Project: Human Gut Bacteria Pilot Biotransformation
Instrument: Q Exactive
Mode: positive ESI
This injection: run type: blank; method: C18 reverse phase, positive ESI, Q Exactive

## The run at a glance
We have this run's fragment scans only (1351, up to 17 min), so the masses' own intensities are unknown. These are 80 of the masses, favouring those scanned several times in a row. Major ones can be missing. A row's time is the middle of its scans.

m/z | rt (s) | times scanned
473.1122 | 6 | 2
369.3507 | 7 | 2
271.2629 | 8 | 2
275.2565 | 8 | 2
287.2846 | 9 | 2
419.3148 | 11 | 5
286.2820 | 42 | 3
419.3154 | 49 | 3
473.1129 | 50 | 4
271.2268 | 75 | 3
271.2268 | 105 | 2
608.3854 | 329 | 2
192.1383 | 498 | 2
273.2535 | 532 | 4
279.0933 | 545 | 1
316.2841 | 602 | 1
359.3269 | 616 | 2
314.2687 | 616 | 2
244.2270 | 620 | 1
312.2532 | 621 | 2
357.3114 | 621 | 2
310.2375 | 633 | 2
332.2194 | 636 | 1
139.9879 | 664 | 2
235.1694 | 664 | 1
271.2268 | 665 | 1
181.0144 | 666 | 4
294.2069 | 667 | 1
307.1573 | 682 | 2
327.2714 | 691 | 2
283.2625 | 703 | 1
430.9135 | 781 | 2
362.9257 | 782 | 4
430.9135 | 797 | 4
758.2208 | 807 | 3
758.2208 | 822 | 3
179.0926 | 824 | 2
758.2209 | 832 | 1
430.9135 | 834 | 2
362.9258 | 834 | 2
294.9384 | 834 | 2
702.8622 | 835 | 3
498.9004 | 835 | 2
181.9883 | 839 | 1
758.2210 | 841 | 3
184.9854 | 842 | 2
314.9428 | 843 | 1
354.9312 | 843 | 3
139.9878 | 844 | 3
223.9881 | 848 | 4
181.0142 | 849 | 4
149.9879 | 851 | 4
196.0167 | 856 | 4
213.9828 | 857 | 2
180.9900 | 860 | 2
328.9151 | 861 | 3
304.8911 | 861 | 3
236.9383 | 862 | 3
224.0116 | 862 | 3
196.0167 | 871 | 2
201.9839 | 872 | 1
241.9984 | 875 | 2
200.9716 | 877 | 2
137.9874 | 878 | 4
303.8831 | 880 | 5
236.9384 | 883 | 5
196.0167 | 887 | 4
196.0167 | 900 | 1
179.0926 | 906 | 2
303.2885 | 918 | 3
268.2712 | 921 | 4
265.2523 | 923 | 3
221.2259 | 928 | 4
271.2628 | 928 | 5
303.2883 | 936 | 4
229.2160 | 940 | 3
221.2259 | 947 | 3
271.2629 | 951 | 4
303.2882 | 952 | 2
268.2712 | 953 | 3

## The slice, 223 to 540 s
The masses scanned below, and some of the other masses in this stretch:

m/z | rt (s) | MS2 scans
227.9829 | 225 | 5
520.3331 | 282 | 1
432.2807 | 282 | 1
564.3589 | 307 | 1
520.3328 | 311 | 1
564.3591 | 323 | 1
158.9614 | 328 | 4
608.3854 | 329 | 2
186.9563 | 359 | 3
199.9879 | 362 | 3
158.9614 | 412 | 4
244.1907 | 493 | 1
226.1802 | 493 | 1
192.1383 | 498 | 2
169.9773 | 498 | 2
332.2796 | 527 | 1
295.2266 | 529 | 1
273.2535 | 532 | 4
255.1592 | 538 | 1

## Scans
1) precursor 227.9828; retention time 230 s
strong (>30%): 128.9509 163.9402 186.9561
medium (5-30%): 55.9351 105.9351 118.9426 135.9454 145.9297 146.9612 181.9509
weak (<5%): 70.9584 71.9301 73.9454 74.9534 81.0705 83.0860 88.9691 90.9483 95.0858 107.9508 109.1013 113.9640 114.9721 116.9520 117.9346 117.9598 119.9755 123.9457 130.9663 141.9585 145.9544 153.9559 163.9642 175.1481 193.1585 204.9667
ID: Likely inorganic or metal-containing ion. (p = 0.80)

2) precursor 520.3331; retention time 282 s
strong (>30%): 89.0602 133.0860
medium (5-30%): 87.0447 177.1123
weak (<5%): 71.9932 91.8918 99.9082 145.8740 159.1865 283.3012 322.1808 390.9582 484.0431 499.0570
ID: [M+NH4]+ of C22H46O12: undecaethylene glycol, OCCOCCOCCOCCOCCOCCOCCOCCOCCOCCOCCO. (p = 0.94). Likely class: Organooxygen compounds.
Fragment ions:
87.0447 C4H7O2+
89.0602 C4H9O2+ (piece *CCOCCO)
133.0860 C6H13O3+ (piece *CCOCCOCCO)
177.1123 C8H17O4+ (piece *CCOCCOCCOCCO)
Chance of each structure for C22H46O12 [M+NH4]+:
undecaethylene glycol, OCCOCCOCCOCCOCCOCCOCCOCCOCCOCCOCCO 0.94
none of these 0.06

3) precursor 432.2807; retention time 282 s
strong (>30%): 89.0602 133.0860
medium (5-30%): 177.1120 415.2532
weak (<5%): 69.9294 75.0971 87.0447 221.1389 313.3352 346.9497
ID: Likely Nonaethylene glycol, OCCOCCOCCOCCOCCOCCOCCOCCOCCO (C18H38O10, [M+NH4]+). (p = 0.88). Likely class: Organooxygen compounds.
Fragment ions:
87.0447 C4H7O2+
89.0602 C4H9O2+ (piece *CCOCCO)
133.0860 C6H13O3+ (piece *CCOCCOCCO)
177.1120 C8H17O4+ (piece *CCOCCOCCOCCO)
415.2532 C18H39O10+
Chance of each structure for C18H38O10 [M+NH4]+:
Nonaethylene glycol, OCCOCCOCCOCCOCCOCCOCCOCCOCCO 0.88
none of these 0.12

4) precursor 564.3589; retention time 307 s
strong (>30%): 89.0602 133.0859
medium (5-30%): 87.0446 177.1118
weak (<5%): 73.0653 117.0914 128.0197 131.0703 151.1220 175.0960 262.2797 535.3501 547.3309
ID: [M+NH4]+ of C24H50O13. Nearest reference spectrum dodecaethylene glycol, OCCOCCOCCOCCOCCOCCOCCOCCOCCOCCOCCOCCO; the fit is partial, so an isomer is as likely. Belongs to Organic oxygen compounds / Organooxygen compounds.
Fragment ions:
73.0653 C4H9O+
87.0446 C4H7O2+
89.0602 C4H9O2+
117.0914 C6H13O2+
131.0703 C6H11O3+
133.0859 C6H13O3+
177.1118 C8H17O4+

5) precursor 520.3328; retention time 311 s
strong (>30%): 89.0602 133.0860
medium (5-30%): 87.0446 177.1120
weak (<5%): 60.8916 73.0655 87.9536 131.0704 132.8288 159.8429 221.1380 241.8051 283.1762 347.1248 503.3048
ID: Neutral formula C22H46O12 ([M+NH4]+); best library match undecaethylene glycol, SMILES OCCOCCOCCOCCOCCOCCOCCOCCOCCOCCOCCO. Compound class: Organic oxygen compounds / Organooxygen compounds.
Fragment ions:
73.0655 C4H9O+
87.0446 C4H7O2+
89.0602 C4H9O2+ (piece *CCOCCO)
131.0704 C6H11O3+
133.0860 C6H13O3+ (piece *CCOCCOCCO)
177.1120 C8H17O4+ (piece *CCOCCOCCOCCO)
221.1380 C10H21O5+ (piece *CCOCCOCCOCCOCCO)

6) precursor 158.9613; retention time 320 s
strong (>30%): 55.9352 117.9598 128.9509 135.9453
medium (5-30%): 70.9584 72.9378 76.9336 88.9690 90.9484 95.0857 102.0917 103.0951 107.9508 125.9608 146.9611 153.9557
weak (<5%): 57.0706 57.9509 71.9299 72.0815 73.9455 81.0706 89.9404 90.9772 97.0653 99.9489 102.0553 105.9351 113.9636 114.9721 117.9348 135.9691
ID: Likely salt cluster ion. (p = 0.80)

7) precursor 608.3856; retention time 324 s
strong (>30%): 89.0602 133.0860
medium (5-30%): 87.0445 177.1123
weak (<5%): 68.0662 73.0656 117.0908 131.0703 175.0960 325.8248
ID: Level 3: C26H54O14 | [M+NH4]+ | HO-PEG13-OH or isomer | C(CO)OCCOCCOCCOCCOCCOCCOCCOCCOCCOCCOCCOCCO.
Fragment ions:
73.0656 C4H9O+
87.0445 C4H7O2+
89.0602 C4H9O2+
117.0908 C6H13O2+
133.0860 C6H13O3+
177.1123 C8H17O4+

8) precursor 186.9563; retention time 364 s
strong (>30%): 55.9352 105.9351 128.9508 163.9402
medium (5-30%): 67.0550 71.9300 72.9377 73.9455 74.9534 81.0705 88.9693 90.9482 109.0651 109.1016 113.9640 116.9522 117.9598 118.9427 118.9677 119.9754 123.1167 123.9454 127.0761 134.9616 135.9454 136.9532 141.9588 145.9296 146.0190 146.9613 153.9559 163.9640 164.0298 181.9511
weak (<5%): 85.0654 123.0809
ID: Likely inorganic or metal-containing ion. (p = 0.80)

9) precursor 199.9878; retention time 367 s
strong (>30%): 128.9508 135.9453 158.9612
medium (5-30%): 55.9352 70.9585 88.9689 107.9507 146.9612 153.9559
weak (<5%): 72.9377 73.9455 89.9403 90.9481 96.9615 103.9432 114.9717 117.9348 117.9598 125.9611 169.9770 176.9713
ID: Likely inorganic or metal-containing ion. (p = 0.80)

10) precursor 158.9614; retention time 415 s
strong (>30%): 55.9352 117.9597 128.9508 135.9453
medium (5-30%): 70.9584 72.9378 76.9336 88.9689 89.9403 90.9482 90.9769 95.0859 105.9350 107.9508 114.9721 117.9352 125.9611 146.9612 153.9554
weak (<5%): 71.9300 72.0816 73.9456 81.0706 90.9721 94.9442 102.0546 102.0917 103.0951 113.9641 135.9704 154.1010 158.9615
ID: Likely salt cluster ion. (p = 0.80)

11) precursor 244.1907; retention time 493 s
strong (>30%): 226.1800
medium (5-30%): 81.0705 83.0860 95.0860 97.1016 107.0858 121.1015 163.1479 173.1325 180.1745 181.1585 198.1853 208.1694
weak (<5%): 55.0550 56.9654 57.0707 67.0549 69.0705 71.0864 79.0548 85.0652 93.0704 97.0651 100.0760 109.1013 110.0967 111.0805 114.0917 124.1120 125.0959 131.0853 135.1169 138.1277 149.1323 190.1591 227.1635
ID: Likely formula C13H25NO3 ([M+H]+, ion C13H26NO3+). (p = 0.99). Likely class: Fatty Acyls.
Fragment ions:
81.0705 C6H9+
83.0860 C6H11+
95.0860 C7H11+
97.1016 C7H13+
107.0858 C8H11+
121.1015 C9H13+
163.1479 C12H19+
173.1325 C13H17+
180.1745 C12H22N+
181.1585 C12H21O+
198.1853 C12H24NO+
208.1694 C13H22NO+
226.1800 C13H24NO2+
Chance of each structure for C13H25NO3 [M+H]+:
13-amino-13-oxotridecanoic acid, NC(=O)CCCCCCCCCCCC(=O)O (in silico) 0.21
none of these 0.79

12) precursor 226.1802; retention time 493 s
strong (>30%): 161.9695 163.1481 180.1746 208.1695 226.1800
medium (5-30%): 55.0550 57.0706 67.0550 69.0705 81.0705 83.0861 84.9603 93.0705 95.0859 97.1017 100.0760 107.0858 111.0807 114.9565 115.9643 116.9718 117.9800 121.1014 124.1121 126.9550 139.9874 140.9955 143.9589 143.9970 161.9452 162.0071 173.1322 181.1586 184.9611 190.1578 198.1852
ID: Comes out with scan 11, and together they fit one molecule, C13H25NO3, as [M+H]+ there and [M+H-H2O]+ here. That would make the ion C13H24NO2+.
Fragment ions:
55.0550 C4H7+
57.0706 C4H9+
67.0550 C5H7+
69.0705 C5H9+
81.0705 C6H9+
83.0861 C6H11+
93.0705 C7H9+
95.0859 C7H11+
97.1017 C7H13+
100.0760 C5H10NO+
107.0858 C8H11+
111.0807 C7H11O+
121.1014 C9H13+
124.1121 C8H14N+
163.1481 C12H19+
173.1322 C13H17+
180.1746 C12H22N+
181.1586 C12H21O+
198.1852 C12H24NO+
208.1695 C13H22NO+
226.1800 precursor

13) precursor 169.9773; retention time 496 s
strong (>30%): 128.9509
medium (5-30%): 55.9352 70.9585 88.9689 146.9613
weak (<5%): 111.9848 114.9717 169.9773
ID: Likely inorganic or metal-containing ion. (p = 0.80)

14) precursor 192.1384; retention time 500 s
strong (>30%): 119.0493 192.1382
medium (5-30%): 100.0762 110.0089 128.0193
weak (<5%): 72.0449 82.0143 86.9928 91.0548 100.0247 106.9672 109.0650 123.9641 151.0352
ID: Ion formula C12H18NO+; adduct and structure open. (p = 1.00). Likely class: Benzene and substituted derivatives.
Fragment ions:
100.0762 C5H10NO+
119.0493 C8H7O+
192.1382 precursor

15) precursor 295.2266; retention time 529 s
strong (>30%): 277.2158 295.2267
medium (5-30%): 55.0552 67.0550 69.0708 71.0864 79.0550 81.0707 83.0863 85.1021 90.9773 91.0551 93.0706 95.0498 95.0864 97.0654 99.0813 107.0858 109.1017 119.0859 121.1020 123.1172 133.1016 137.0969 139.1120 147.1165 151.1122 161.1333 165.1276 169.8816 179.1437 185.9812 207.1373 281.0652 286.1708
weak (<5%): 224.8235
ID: Ion formula C18H31O3+; adduct and structure open. (p = 1.00).
Fragment ions:
55.0552 C4H7+
67.0550 C5H7+
69.0708 C5H9+
71.0864 C5H11+
79.0550 C6H7+
81.0707 C6H9+
83.0863 C6H11+
85.1021 C6H13+
91.0551 C7H7+
93.0706 C7H9+
95.0498 C6H7O+
95.0864 C7H11+
97.0654 C6H9O+
99.0813 C6H11O+
107.0858 C8H11+
109.1017 C8H13+
119.0859 C9H11+
121.1020 C9H13+
123.1172 C9H15+
133.1016 C10H13+
137.0969 C9H13O+
139.1120 C9H15O+
147.1165 C11H15+
151.1122 C10H15O+
161.1333 C12H17+
165.1276 C11H17O+
179.1437 C12H19O+
277.2158 C18H29O2+
295.2267 precursor

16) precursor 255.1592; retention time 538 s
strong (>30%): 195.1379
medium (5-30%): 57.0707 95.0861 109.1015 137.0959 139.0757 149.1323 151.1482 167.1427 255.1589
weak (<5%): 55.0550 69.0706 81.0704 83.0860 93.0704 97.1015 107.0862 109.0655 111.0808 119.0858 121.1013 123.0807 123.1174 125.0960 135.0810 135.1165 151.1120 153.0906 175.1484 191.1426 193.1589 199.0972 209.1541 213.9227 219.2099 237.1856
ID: Likely formula C14H22O4 ([M+H]+, ion C14H23O4+). (p = 0.90).
Fragment ions:
57.0707 C4H9+
81.0704 C6H9+
83.0860 C6H11+
95.0861 C7H11+
109.1015 C8H13+
121.1013 C9H13+
125.0960 C8H13O+
135.0810 C9H11O+
135.1165 C10H15+
137.0959 C9H13O+
139.0757 C8H11O2+
149.1323 C11H17+
151.1482 C11H19+
167.1427 C11H19O+
195.1379 C12H19O2+
255.1589 precursor

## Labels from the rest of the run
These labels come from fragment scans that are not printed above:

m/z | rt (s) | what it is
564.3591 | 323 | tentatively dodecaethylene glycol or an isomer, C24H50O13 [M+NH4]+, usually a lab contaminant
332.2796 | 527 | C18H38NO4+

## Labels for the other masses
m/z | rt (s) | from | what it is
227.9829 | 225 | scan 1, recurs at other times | probably an inorganic or metal-containing ion (perhaps background, or a peak's tail)
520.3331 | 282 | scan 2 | undecaethylene glycol, C22H46O12 [M+NH4]+, usually a lab contaminant
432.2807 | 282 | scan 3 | likely Nonaethylene glycol, C18H38O10 [M+NH4]+, usually a lab contaminant
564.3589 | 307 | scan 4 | tentatively dodecaethylene glycol or an isomer, C24H50O13 [M+NH4]+, usually a lab contaminant
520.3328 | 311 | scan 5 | putatively undecaethylene glycol, C22H46O12 [M+NH4]+, usually a lab contaminant
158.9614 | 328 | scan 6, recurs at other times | probably a salt cluster ion (perhaps background, or a peak's tail)
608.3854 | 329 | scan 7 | tentatively HO-PEG13-OH or an isomer, C26H54O14 [M+NH4]+, usually a lab contaminant
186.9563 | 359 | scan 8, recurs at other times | probably an inorganic or metal-containing ion (perhaps background, or a peak's tail)
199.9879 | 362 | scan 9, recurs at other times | probably an inorganic or metal-containing ion (perhaps background, or a peak's tail)
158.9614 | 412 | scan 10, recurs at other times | probably a salt cluster ion (perhaps background, or a peak's tail)
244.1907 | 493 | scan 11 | probably C13H25NO3 [M+H]+
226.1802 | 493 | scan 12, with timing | probably [M+H-H2O]+ of the molecule that gives 244.1907 (C13H25NO3)
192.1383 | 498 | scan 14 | C12H18NO+
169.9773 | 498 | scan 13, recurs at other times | probably an inorganic or metal-containing ion (perhaps background, or a peak's tail)
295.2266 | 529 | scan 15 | C18H31O3+
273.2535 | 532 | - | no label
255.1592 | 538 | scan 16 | probably C14H22O4 [M+H]+

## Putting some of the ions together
- At 493 s, 2 masses probably come from one molecule, C13H25NO3: 244.1907 [M+H]+ and 226.1802 [M+H-H2O]+.